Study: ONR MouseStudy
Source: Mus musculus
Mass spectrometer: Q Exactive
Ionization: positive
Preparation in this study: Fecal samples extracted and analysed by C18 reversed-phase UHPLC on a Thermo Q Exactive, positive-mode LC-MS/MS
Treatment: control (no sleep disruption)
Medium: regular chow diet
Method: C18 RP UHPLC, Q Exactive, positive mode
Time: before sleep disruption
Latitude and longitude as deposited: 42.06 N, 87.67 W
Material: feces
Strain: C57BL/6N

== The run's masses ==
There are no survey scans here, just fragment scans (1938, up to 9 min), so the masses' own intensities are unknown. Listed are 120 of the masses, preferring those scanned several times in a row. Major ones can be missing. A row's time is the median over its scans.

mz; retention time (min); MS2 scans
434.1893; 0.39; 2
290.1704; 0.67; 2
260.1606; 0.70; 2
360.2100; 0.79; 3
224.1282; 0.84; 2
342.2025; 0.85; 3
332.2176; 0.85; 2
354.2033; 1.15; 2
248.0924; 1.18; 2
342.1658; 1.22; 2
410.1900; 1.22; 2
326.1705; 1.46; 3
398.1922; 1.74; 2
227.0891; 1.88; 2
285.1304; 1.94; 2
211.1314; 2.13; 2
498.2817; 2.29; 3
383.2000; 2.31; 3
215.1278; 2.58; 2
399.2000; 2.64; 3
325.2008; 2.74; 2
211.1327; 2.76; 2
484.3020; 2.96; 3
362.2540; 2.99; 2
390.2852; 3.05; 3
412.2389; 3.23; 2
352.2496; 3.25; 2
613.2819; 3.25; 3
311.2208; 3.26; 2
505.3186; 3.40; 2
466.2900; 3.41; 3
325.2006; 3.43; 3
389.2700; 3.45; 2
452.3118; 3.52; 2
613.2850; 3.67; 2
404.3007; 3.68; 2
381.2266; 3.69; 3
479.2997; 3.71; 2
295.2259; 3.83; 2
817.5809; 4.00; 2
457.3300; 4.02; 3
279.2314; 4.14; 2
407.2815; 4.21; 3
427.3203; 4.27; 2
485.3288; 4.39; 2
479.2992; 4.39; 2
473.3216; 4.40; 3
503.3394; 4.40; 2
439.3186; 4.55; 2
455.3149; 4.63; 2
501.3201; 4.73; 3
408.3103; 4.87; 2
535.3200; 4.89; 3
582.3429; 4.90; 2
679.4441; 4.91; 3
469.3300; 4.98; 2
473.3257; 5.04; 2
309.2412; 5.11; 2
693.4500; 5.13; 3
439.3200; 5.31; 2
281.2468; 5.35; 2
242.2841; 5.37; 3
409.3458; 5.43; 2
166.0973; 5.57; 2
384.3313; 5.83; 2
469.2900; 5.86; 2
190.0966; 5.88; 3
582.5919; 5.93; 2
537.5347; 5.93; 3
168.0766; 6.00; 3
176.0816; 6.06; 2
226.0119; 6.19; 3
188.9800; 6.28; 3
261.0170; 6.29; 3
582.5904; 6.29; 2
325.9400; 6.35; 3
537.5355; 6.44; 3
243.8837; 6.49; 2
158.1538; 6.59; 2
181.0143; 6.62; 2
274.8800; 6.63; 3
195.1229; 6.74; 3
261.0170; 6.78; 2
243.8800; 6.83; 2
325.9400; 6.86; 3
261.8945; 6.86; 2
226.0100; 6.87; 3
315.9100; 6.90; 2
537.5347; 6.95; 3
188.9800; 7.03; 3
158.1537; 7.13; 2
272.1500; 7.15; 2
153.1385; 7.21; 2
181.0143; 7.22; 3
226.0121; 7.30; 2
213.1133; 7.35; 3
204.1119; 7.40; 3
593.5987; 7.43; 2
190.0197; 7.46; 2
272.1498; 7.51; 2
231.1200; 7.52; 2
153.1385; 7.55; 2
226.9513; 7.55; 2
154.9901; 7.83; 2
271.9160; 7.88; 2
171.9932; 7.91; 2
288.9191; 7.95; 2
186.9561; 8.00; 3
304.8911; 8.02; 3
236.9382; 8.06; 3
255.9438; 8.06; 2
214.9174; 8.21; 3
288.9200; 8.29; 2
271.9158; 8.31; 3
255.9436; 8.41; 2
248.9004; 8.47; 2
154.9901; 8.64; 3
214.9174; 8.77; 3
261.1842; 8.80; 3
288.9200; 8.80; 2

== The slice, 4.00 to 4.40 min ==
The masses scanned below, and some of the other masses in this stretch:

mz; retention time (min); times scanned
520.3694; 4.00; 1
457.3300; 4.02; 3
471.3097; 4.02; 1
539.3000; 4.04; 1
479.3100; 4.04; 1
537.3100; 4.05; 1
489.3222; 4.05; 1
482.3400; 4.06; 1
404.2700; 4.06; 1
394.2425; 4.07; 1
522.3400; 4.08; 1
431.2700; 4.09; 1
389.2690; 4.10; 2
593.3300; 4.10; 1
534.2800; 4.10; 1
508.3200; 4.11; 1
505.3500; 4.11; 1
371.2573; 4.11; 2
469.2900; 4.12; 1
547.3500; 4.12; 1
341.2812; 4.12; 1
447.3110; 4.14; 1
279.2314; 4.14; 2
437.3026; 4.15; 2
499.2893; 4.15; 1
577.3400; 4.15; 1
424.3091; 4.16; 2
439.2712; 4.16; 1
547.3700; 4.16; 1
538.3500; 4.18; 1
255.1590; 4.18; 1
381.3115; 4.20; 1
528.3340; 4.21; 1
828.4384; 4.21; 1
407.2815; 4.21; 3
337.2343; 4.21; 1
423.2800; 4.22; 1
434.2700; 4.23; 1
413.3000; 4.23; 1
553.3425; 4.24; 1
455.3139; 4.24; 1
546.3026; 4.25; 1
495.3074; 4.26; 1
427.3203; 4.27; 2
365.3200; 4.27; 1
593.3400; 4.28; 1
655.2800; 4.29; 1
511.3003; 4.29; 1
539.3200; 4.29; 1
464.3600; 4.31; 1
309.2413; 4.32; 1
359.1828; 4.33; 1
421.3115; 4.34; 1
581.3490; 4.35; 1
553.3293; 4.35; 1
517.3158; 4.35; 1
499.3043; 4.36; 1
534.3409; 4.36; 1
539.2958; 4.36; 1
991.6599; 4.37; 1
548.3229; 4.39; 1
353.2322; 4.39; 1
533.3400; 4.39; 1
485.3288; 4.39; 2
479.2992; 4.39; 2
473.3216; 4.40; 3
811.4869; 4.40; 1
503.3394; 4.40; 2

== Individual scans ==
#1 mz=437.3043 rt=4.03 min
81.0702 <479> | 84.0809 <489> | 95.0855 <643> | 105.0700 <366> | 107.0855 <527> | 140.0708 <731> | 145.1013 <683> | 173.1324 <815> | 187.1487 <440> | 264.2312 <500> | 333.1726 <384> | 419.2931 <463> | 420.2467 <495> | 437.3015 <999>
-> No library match. Tentative formulas, best first: C21H45N2O5S+, score 0.08. Precursor loses H2O to 419.2931. Low-mass fragments fit 173.1324 C13H17+, 145.1013 C11H13+, 140.0708 C7H10NO2+, 107.0855 C8H11+, 105.0700 C8H9+, 95.0855 C7H11+, 84.0809 C5H10N+, 81.0702 C6H9+. Often a marker: 84.0809 (lysine or pipecolate immonium); isomers are possible.

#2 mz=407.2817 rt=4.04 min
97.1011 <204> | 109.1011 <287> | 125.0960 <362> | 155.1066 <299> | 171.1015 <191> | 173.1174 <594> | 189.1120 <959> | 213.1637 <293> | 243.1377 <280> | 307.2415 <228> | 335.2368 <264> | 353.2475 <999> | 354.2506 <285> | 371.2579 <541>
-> Level 3: C24H38O5 | [M+H]+ | 3-alpha-7-beta-12-keto or isomer | CC(CCC(=O)O)C1CCC2C3C(O)CC4CC(O)CCC4(C)C3CC(=O)C12C.
Peak formulas, by exact mass: 371.2579 = C24H35O3+ (2 H2O lost) | 353.2475 = C24H33O2+ (3 H2O lost) | 335.2368 = C24H31O+ | 307.2415 = C23H31+ | 213.1637 = C16H21+ (C8H18O5 lost) | 109.1011 = C8H13+

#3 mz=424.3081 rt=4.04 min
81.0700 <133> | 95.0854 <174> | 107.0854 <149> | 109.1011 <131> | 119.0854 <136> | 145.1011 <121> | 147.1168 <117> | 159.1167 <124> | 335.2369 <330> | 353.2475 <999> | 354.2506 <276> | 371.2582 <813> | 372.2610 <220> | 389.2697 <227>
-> Elutes with scan 2, and the two masses fit one molecule, C24H38O5, as [M+H]+ there and [M+NH4]+ here. So this ion is probably C24H42NO5+.
Peak formulas, by exact mass: 389.2697 = C24H37O4+ (H2O + NH3 lost) | 371.2582 = C24H35O3+ (2 H2O + NH3 lost) | 353.2475 = C24H33O2+ | 335.2369 = C24H31O+ | 159.1167 = C12H15+ | 147.1168 = C11H15+ | 145.1011 = C11H13+ | 119.0854 = C9H11+ | 109.1011 = C8H13+ | 107.0854 = C8H11+ | 95.0854 = C7H11+ | 81.0700 = C6H9+

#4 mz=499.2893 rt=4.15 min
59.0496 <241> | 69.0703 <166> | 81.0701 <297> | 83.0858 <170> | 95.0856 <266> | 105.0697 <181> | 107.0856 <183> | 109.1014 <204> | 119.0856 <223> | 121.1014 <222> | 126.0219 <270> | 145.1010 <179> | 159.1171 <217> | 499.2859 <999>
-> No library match. Formula: undetermined. Low-mass fragments fit 159.1171 C12H15+, 145.1010 C11H13+, 119.0856 C9H11+, 109.1014 C8H13+, 107.0856 C8H11+, 105.0697 C8H9+, 95.0856 C7H11+, 83.0858 C6H11+, 81.0701 C6H9+, 69.0703 C5H9+, 59.0496 C3H7O+.

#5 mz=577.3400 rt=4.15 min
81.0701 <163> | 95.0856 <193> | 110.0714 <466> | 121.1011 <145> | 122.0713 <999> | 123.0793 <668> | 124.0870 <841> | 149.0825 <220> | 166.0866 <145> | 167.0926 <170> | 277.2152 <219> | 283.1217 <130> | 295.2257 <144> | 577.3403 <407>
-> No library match. Formula: undetermined. Low-mass fragments fit 95.0856 C7H11+, 81.0701 C6H9+.

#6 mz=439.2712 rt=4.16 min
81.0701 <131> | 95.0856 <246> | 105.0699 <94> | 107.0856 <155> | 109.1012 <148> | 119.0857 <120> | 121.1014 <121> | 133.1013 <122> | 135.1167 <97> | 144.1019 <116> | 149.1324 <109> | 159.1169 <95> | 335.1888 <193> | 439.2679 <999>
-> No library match. Formula: undetermined. Low-mass fragments fit 159.1169 C12H15+, 149.1324 C11H17+, 135.1167 C10H15+, 119.0857 C9H11+, 109.1012 C8H13+, 107.0856 C8H11+, 105.0699 C8H9+, 95.0856 C7H11+, 81.0701 C6H9+.

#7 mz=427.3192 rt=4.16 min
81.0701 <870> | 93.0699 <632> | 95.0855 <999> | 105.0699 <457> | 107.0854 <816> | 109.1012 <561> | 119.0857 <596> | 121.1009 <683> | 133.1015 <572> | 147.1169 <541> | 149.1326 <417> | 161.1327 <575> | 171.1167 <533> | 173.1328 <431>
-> Best ion formula, uncertain: C28H43O3+. A better scan would help confirm this. (p = 0.76).
Peak formulas, by exact mass: 173.1328 = C13H17+ | 171.1167 = C13H15+ | 161.1327 = C12H17+ | 149.1326 = C11H17+ | 147.1169 = C11H15+ | 119.0857 = C9H11+ | 109.1012 = C8H13+ | 107.0854 = C8H11+ | 105.0699 = C8H9+ | 95.0855 = C7H11+ | 93.0699 = C7H9+ | 81.0701 = C6H9+

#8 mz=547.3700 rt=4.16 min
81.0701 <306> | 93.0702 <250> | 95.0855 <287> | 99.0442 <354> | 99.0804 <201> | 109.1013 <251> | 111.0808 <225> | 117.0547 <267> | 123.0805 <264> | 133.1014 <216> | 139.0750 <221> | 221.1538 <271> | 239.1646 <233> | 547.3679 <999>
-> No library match. Formula: undetermined. Low-mass fragments fit 117.0547 C5H9O3+, 111.0808 C7H11O+, 109.1013 C8H13+, 95.0855 C7H11+, 93.0702 C7H9+, 81.0701 C6H9+.

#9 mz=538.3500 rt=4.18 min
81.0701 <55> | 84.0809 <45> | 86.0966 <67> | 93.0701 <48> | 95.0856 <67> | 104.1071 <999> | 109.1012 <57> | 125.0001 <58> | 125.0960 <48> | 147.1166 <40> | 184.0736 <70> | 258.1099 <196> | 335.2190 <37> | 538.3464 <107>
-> A weak lead: LPC 18:1;O, C26H52NO8P, [M+H]+. (p = 0.59).
Peak formulas, by exact mass: 538.3464 = C26H53NO8P+ precursor | 258.1099 = C8H21NO6P+ | 184.0736 = C5H15NO4P+ | 147.1166 = C11H15+ | 125.0960 = C8H13O+ | 125.0001 = C2H6O4P+ | 109.1012 = C8H13+ | 104.1071 = C5H14NO+ | 95.0856 = C7H11+ | 93.0701 = C7H9+ | 86.0966 = C5H12N+ | 84.0809 = C5H10N+ | 81.0701 = C6H9+

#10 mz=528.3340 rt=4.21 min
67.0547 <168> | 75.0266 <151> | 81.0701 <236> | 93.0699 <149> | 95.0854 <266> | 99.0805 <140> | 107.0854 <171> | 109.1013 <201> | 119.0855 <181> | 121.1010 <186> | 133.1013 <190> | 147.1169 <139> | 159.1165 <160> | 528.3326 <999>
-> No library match. Tentative formulas, best first: C28H50NO6S+, score 0.71; C31H46NO6+, score 0.20. If right, neutral C28H49NO6S, [M+H]+. If C28H50NO6S+: peaks explained: 159.1165 C12H15+, 147.1169 C11H15+, 119.0855 C9H11+, 109.1013 C8H13+, 107.0854 C8H11+, 99.0805 C6H11O+, 95.0854 C7H11+, 93.0699 C7H9+, 81.0701 C6H9+, 75.0266 C3H7S+, 67.0547 C5H7+.

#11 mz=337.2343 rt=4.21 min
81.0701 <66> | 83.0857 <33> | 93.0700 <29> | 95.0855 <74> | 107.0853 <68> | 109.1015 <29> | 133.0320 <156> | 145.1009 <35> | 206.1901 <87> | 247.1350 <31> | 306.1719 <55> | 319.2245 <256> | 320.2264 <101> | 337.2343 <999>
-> Best ion formula, uncertain: C18H34NaO4+. (p = 0.55).
Peak formulas, by exact mass: 337.2343 = C18H34NaO4+ precursor | 319.2245 = C18H32NaO3+ (H2O lost) | 145.1009 = C11H13+ | 109.1015 = C8H13+ | 107.0853 = C8H11+ | 95.0855 = C7H11+ | 93.0700 = C7H9+ | 83.0857 = C6H11+ | 81.0701 = C6H9+

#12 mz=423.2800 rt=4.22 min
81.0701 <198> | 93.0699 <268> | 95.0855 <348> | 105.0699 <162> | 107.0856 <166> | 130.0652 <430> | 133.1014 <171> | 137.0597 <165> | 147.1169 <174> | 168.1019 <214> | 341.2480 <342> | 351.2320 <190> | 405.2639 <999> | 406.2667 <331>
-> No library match. Formula: undetermined. Low-mass fragments fit 147.1169 C11H15+, 130.0652 C9H8N+, 107.0856 C8H11+, 105.0699 C8H9+, 95.0855 C7H11+, 93.0699 C7H9+, 81.0701 C6H9+. Often a marker: 130.0652 (indole methylene); isomers are possible.

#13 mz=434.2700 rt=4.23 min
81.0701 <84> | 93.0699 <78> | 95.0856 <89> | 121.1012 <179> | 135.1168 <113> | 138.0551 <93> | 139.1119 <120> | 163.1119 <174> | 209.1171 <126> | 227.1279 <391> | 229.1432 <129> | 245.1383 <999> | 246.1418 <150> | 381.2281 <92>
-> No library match. Formula: undetermined. Low-mass fragments fit 135.1168 C10H15+, 95.0856 C7H11+, 93.0699 C7H9+, 81.0701 C6H9+.

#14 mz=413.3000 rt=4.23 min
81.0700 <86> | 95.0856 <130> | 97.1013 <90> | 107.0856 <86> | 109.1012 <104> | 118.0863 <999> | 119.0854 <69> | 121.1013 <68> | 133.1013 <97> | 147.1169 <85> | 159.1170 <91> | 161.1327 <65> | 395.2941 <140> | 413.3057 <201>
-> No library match. Tentative formulas, best first: C22H41N2O5+, score 0.41. Low-mass fragments fit 161.1327 C12H17+, 159.1170 C12H15+, 147.1169 C11H15+, 119.0854 C9H11+, 118.0863 C5H12NO2+, 109.1012 C8H13+, 107.0856 C8H11+, 97.1013 C7H13+, 95.0856 C7H11+, 81.0700 C6H9+.

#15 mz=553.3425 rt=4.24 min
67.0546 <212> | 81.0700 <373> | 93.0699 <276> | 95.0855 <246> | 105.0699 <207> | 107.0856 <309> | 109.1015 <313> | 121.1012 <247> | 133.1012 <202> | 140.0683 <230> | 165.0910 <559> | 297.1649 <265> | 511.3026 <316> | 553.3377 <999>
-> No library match. Formula: undetermined. Low-mass fragments fit 109.1015 C8H13+, 107.0856 C8H11+, 105.0699 C8H9+, 95.0855 C7H11+, 93.0699 C7H9+, 81.0700 C6H9+, 67.0546 C5H7+.

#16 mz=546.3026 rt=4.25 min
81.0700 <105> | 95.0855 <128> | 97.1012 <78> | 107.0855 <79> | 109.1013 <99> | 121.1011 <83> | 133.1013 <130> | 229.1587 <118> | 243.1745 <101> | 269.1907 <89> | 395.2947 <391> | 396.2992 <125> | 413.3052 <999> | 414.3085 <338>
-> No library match. Tentative formulas, best first: C28H45NNaO8+, score 0.13. Low-mass fragments fit 109.1013 C8H13+, 107.0855 C8H11+, 97.1012 C7H13+, 95.0855 C7H11+, 81.0700 C6H9+.

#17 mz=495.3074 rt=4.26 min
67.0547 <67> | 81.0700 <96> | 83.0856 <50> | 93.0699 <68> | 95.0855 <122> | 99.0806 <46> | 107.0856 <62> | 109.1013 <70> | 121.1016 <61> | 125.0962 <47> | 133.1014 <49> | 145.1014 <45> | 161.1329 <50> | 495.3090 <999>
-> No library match. Tentative formulas, best first: C26H43N2O7+, score 0.11. Low-mass fragments fit 161.1329 C12H17+, 145.1014 C11H13+, 109.1013 C8H13+, 107.0856 C8H11+, 95.0855 C7H11+, 93.0699 C7H9+, 83.0856 C6H11+, 81.0700 C6H9+, 67.0547 C5H7+.

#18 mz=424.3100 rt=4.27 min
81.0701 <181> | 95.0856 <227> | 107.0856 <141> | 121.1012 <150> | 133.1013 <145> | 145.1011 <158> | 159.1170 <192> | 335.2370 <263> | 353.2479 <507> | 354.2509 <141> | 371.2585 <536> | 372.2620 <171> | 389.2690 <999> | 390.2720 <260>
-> This mass peaks at the same time as that of scan 2, and the two masses fit one molecule, C24H38O5, as [M+H]+ there and [M+NH4]+ here. Going by this scan only: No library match. Formula: undetermined. Low-mass fragments fit 159.1170 C12H15+, 145.1011 C11H13+, 107.0856 C8H11+, 95.0856 C7H11+, 81.0701 C6H9+.

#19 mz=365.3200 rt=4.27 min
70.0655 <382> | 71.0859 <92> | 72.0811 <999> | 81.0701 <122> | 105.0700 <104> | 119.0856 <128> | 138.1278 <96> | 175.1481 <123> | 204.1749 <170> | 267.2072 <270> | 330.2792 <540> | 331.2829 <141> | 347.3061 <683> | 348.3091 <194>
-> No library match. Formula: undetermined. Low-mass fragments fit 138.1278 C9H16N+, 119.0856 C9H11+, 105.0700 C8H9+, 81.0701 C6H9+, 72.0811 C4H10N+, 71.0859 C5H11+, 70.0655 C4H8N+. Often a marker: 70.0655 (proline immonium); isomers are possible.

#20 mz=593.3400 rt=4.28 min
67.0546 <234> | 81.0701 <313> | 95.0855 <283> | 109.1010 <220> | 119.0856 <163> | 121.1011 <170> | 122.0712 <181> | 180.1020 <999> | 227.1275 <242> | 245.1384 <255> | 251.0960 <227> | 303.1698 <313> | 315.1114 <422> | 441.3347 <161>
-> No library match. Formula: undetermined. Low-mass fragments fit 119.0856 C9H11+, 109.1010 C8H13+, 95.0855 C7H11+, 81.0701 C6H9+, 67.0546 C5H7+.

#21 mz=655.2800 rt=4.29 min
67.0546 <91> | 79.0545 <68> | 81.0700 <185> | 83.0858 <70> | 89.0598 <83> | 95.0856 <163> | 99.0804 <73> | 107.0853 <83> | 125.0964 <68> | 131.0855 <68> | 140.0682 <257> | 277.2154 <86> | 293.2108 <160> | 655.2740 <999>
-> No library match. Formula: undetermined. Low-mass fragments fit 131.0855 C10H11+, 125.0964 C8H13O+, 107.0853 C8H11+, 95.0856 C7H11+, 89.0598 C4H9O2+, 83.0858 C6H11+, 81.0700 C6H9+, 79.0545 C6H7+, 67.0546 C5H7+. Often a marker: 89.0598 (polyethylene glycol unit); isomers are possible.

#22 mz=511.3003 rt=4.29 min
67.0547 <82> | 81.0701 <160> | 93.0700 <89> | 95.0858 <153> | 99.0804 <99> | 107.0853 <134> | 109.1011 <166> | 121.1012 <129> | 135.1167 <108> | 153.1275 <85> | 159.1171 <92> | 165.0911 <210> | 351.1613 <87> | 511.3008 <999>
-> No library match. Tentative formulas, best first: C26H43N2O8+, score 0.21. Low-mass fragments fit 159.1171 C12H15+, 135.1167 C10H15+, 109.1011 C8H13+, 107.0853 C8H11+, 95.0858 C7H11+, 93.0700 C7H9+, 81.0701 C6H9+, 67.0547 C5H7+.

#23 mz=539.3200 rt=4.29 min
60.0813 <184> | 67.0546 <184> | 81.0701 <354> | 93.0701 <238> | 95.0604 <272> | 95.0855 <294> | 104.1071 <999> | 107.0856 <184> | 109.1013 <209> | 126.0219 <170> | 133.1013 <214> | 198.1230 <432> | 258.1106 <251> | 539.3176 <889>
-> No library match. Formula: undetermined. Low-mass fragments fit 109.1013 C8H13+, 107.0856 C8H11+, 104.1071 C5H14NO+, 95.0855 C7H11+, 95.0604 C5H7N2+, 93.0701 C7H9+, 81.0701 C6H9+, 67.0546 C5H7+, 60.0813 C3H10N+. Often a marker: 104.1071 (choline); isomers are possible.

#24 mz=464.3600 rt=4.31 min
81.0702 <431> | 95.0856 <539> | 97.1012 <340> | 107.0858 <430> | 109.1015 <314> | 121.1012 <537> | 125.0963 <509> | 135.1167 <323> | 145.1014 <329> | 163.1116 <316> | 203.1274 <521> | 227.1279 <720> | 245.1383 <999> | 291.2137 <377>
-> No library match. Formula: undetermined. Low-mass fragments fit 145.1014 C11H13+, 135.1167 C10H15+, 125.0963 C8H13O+, 109.1015 C8H13+, 107.0858 C8H11+, 97.1012 C7H13+, 95.0856 C7H11+, 81.0702 C6H9+.

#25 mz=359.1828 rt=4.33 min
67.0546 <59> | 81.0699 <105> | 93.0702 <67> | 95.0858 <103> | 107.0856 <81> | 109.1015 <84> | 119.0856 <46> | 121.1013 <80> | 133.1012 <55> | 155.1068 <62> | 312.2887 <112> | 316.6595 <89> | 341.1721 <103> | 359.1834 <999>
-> Likely formula C19H28O5 ([M+Na]+, ion C19H28NaO5+). (p = 0.75).
Peak formulas, by exact mass: 359.1834 = C19H28NaO5+ precursor | 341.1721 = C19H26NaO4+ (H2O lost) | 155.1068 = C9H15O2+ | 119.0856 = C9H11+ | 109.1015 = C8H13+ | 107.0856 = C8H11+ | 95.0858 = C7H11+ | 93.0702 = C7H9+ | 81.0699 = C6H9+ | 67.0546 = C5H7+

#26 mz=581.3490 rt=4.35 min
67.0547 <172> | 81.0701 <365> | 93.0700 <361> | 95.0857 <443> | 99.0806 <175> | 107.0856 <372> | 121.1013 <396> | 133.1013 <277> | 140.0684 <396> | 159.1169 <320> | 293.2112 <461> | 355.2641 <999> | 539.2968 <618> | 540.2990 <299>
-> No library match. Formula: undetermined. Low-mass fragments fit 159.1169 C12H15+, 107.0856 C8H11+, 95.0857 C7H11+, 93.0700 C7H9+, 81.0701 C6H9+, 67.0547 C5H7+.

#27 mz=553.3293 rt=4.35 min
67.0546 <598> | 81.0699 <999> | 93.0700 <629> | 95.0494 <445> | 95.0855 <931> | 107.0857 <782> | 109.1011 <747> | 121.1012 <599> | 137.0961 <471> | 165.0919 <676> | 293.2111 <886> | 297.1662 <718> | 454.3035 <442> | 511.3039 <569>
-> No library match. Tentative formulas, best first: C32H45N2O6+, score 0.12; C25H49N2O11+, score 0.08. Low-mass fragments fit 165.0919 C10H13O2+, 109.1011 C8H13+, 107.0857 C8H11+, 95.0855 C7H11+, 95.0494 C6H7O+, 93.0700 C7H9+, 81.0699 C6H9+, 67.0546 C5H7+.

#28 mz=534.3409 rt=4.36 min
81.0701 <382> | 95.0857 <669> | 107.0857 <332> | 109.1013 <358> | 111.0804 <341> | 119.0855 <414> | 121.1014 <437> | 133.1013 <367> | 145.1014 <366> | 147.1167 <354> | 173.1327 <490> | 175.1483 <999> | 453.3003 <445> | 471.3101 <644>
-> Likely formula C30H44O7 ([M+NH4]+, ion C30H48NO7+). (p = 0.73).
Peak formulas, by exact mass: 471.3101 = C29H43O5+ (CH5NO2 lost) | 453.3003 = C29H41O4+ | 175.1483 = C13H19+ | 173.1327 = C13H17+ | 147.1167 = C11H15+ | 145.1014 = C11H13+ | 119.0855 = C9H11+ | 111.0804 = C7H11O+ | 109.1013 = C8H13+ | 107.0857 = C8H11+ | 95.0857 = C7H11+ | 81.0701 = C6H9+

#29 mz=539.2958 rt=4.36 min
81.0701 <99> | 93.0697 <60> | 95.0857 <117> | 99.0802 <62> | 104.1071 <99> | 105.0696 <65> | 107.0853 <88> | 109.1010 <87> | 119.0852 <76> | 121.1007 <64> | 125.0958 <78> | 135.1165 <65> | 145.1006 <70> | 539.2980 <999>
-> Comes out with scan 28, and together they fit one molecule, C30H44O7, as [M+NH4]+ there and [M+Na]+ here. Without that clue: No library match. Tentative formulas, best first: C27H43N2O9+, score 0.16. Low-mass fragments fit 145.1006 C11H13+, 135.1165 C10H15+, 119.0852 C9H11+, 109.1010 C8H13+, 107.0853 C8H11+, 105.0696 C8H9+, 104.1071 C5H14NO+, 95.0857 C7H11+, 93.0697 C7H9+, 81.0701 C6H9+. Often a marker: 104.1071 (choline); isomers are possible.

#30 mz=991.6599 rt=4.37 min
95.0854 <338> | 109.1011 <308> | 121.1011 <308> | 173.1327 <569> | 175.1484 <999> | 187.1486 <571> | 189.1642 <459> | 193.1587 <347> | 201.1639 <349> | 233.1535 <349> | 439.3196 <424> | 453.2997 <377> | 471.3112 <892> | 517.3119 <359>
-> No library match. Formula: undetermined. Low-mass fragments fit 173.1327 C13H17+, 109.1011 C8H13+, 95.0854 C7H11+.

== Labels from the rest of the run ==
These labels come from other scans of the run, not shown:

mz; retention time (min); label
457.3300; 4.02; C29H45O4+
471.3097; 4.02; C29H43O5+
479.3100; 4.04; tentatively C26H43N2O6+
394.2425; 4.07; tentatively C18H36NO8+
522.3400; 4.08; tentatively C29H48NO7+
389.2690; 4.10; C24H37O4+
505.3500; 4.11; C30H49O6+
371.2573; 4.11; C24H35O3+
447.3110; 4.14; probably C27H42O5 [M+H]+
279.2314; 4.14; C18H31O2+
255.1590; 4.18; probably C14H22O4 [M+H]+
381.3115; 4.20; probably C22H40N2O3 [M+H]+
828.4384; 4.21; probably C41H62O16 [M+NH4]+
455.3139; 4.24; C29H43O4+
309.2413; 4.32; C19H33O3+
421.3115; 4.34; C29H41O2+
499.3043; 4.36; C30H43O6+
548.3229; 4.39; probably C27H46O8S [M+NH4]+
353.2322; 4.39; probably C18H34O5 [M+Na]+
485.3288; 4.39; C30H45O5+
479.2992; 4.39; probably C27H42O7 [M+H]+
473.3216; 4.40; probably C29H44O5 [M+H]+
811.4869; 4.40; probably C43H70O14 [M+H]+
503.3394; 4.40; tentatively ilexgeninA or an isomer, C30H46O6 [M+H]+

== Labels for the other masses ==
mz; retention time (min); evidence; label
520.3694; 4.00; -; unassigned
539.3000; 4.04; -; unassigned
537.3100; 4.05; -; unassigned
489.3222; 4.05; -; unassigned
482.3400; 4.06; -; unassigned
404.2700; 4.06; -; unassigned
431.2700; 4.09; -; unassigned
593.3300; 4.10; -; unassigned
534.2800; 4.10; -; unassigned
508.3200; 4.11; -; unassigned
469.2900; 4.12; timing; probably [M+Na]+ of the molecule that gives 447.3110 (C27H42O5)
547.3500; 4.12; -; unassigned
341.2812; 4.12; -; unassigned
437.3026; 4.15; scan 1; unassigned
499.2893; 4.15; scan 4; unassigned
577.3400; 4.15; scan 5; unassigned
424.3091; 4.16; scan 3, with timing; probably [M+NH4]+ of the molecule that gives 407.2815 (tentatively 3-alpha-7-beta-12-keto or an isomer)
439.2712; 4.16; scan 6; unassigned
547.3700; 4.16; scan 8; unassigned
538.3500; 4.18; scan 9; tentatively LPC 18:1;O, C26H52NO8P [M+H]+
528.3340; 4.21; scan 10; unassigned
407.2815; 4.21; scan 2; tentatively 3-alpha-7-beta-12-keto or an isomer, C24H38O5 [M+H]+
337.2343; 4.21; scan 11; tentatively C18H34NaO4+
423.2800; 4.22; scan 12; unassigned
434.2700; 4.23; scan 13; unassigned
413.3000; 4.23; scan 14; unassigned
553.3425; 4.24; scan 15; unassigned
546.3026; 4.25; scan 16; unassigned
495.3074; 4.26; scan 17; unassigned
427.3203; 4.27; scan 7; tentatively C28H43O3+
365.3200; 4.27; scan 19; unassigned
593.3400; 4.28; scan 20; unassigned
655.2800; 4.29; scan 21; unassigned
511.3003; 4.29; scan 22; unassigned
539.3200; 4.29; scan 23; unassigned
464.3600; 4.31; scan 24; unassigned
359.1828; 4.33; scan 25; probably C19H28O5 [M+Na]+
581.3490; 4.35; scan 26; unassigned
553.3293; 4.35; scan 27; unassigned
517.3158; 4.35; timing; probably [M+H]+ of the molecule that gives 534.3409 (C30H44O7)
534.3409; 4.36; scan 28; probably C30H44O7 [M+NH4]+
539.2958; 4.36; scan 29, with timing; probably [M+Na]+ of the molecule that gives 534.3409 (C30H44O7)
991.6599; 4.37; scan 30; unassigned
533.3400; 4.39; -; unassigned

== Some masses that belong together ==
- At 4.14 min, 2 masses probably come from one molecule, C27H42O5: 447.3110 [M+H]+ and 469.2900 [M+Na]+.
- At 4.21 min, 2 masses probably come from one molecule, tentatively 3-alpha-7-beta-12-keto or an isomer (C24H38O5): 407.2815 [M+H]+ and 424.3091 [M+NH4]+.
- At 4.36 min, 3 masses probably come from one molecule, C30H44O7: 534.3409 [M+NH4]+, 517.3158 [M+H]+ and 539.2958 [M+Na]+.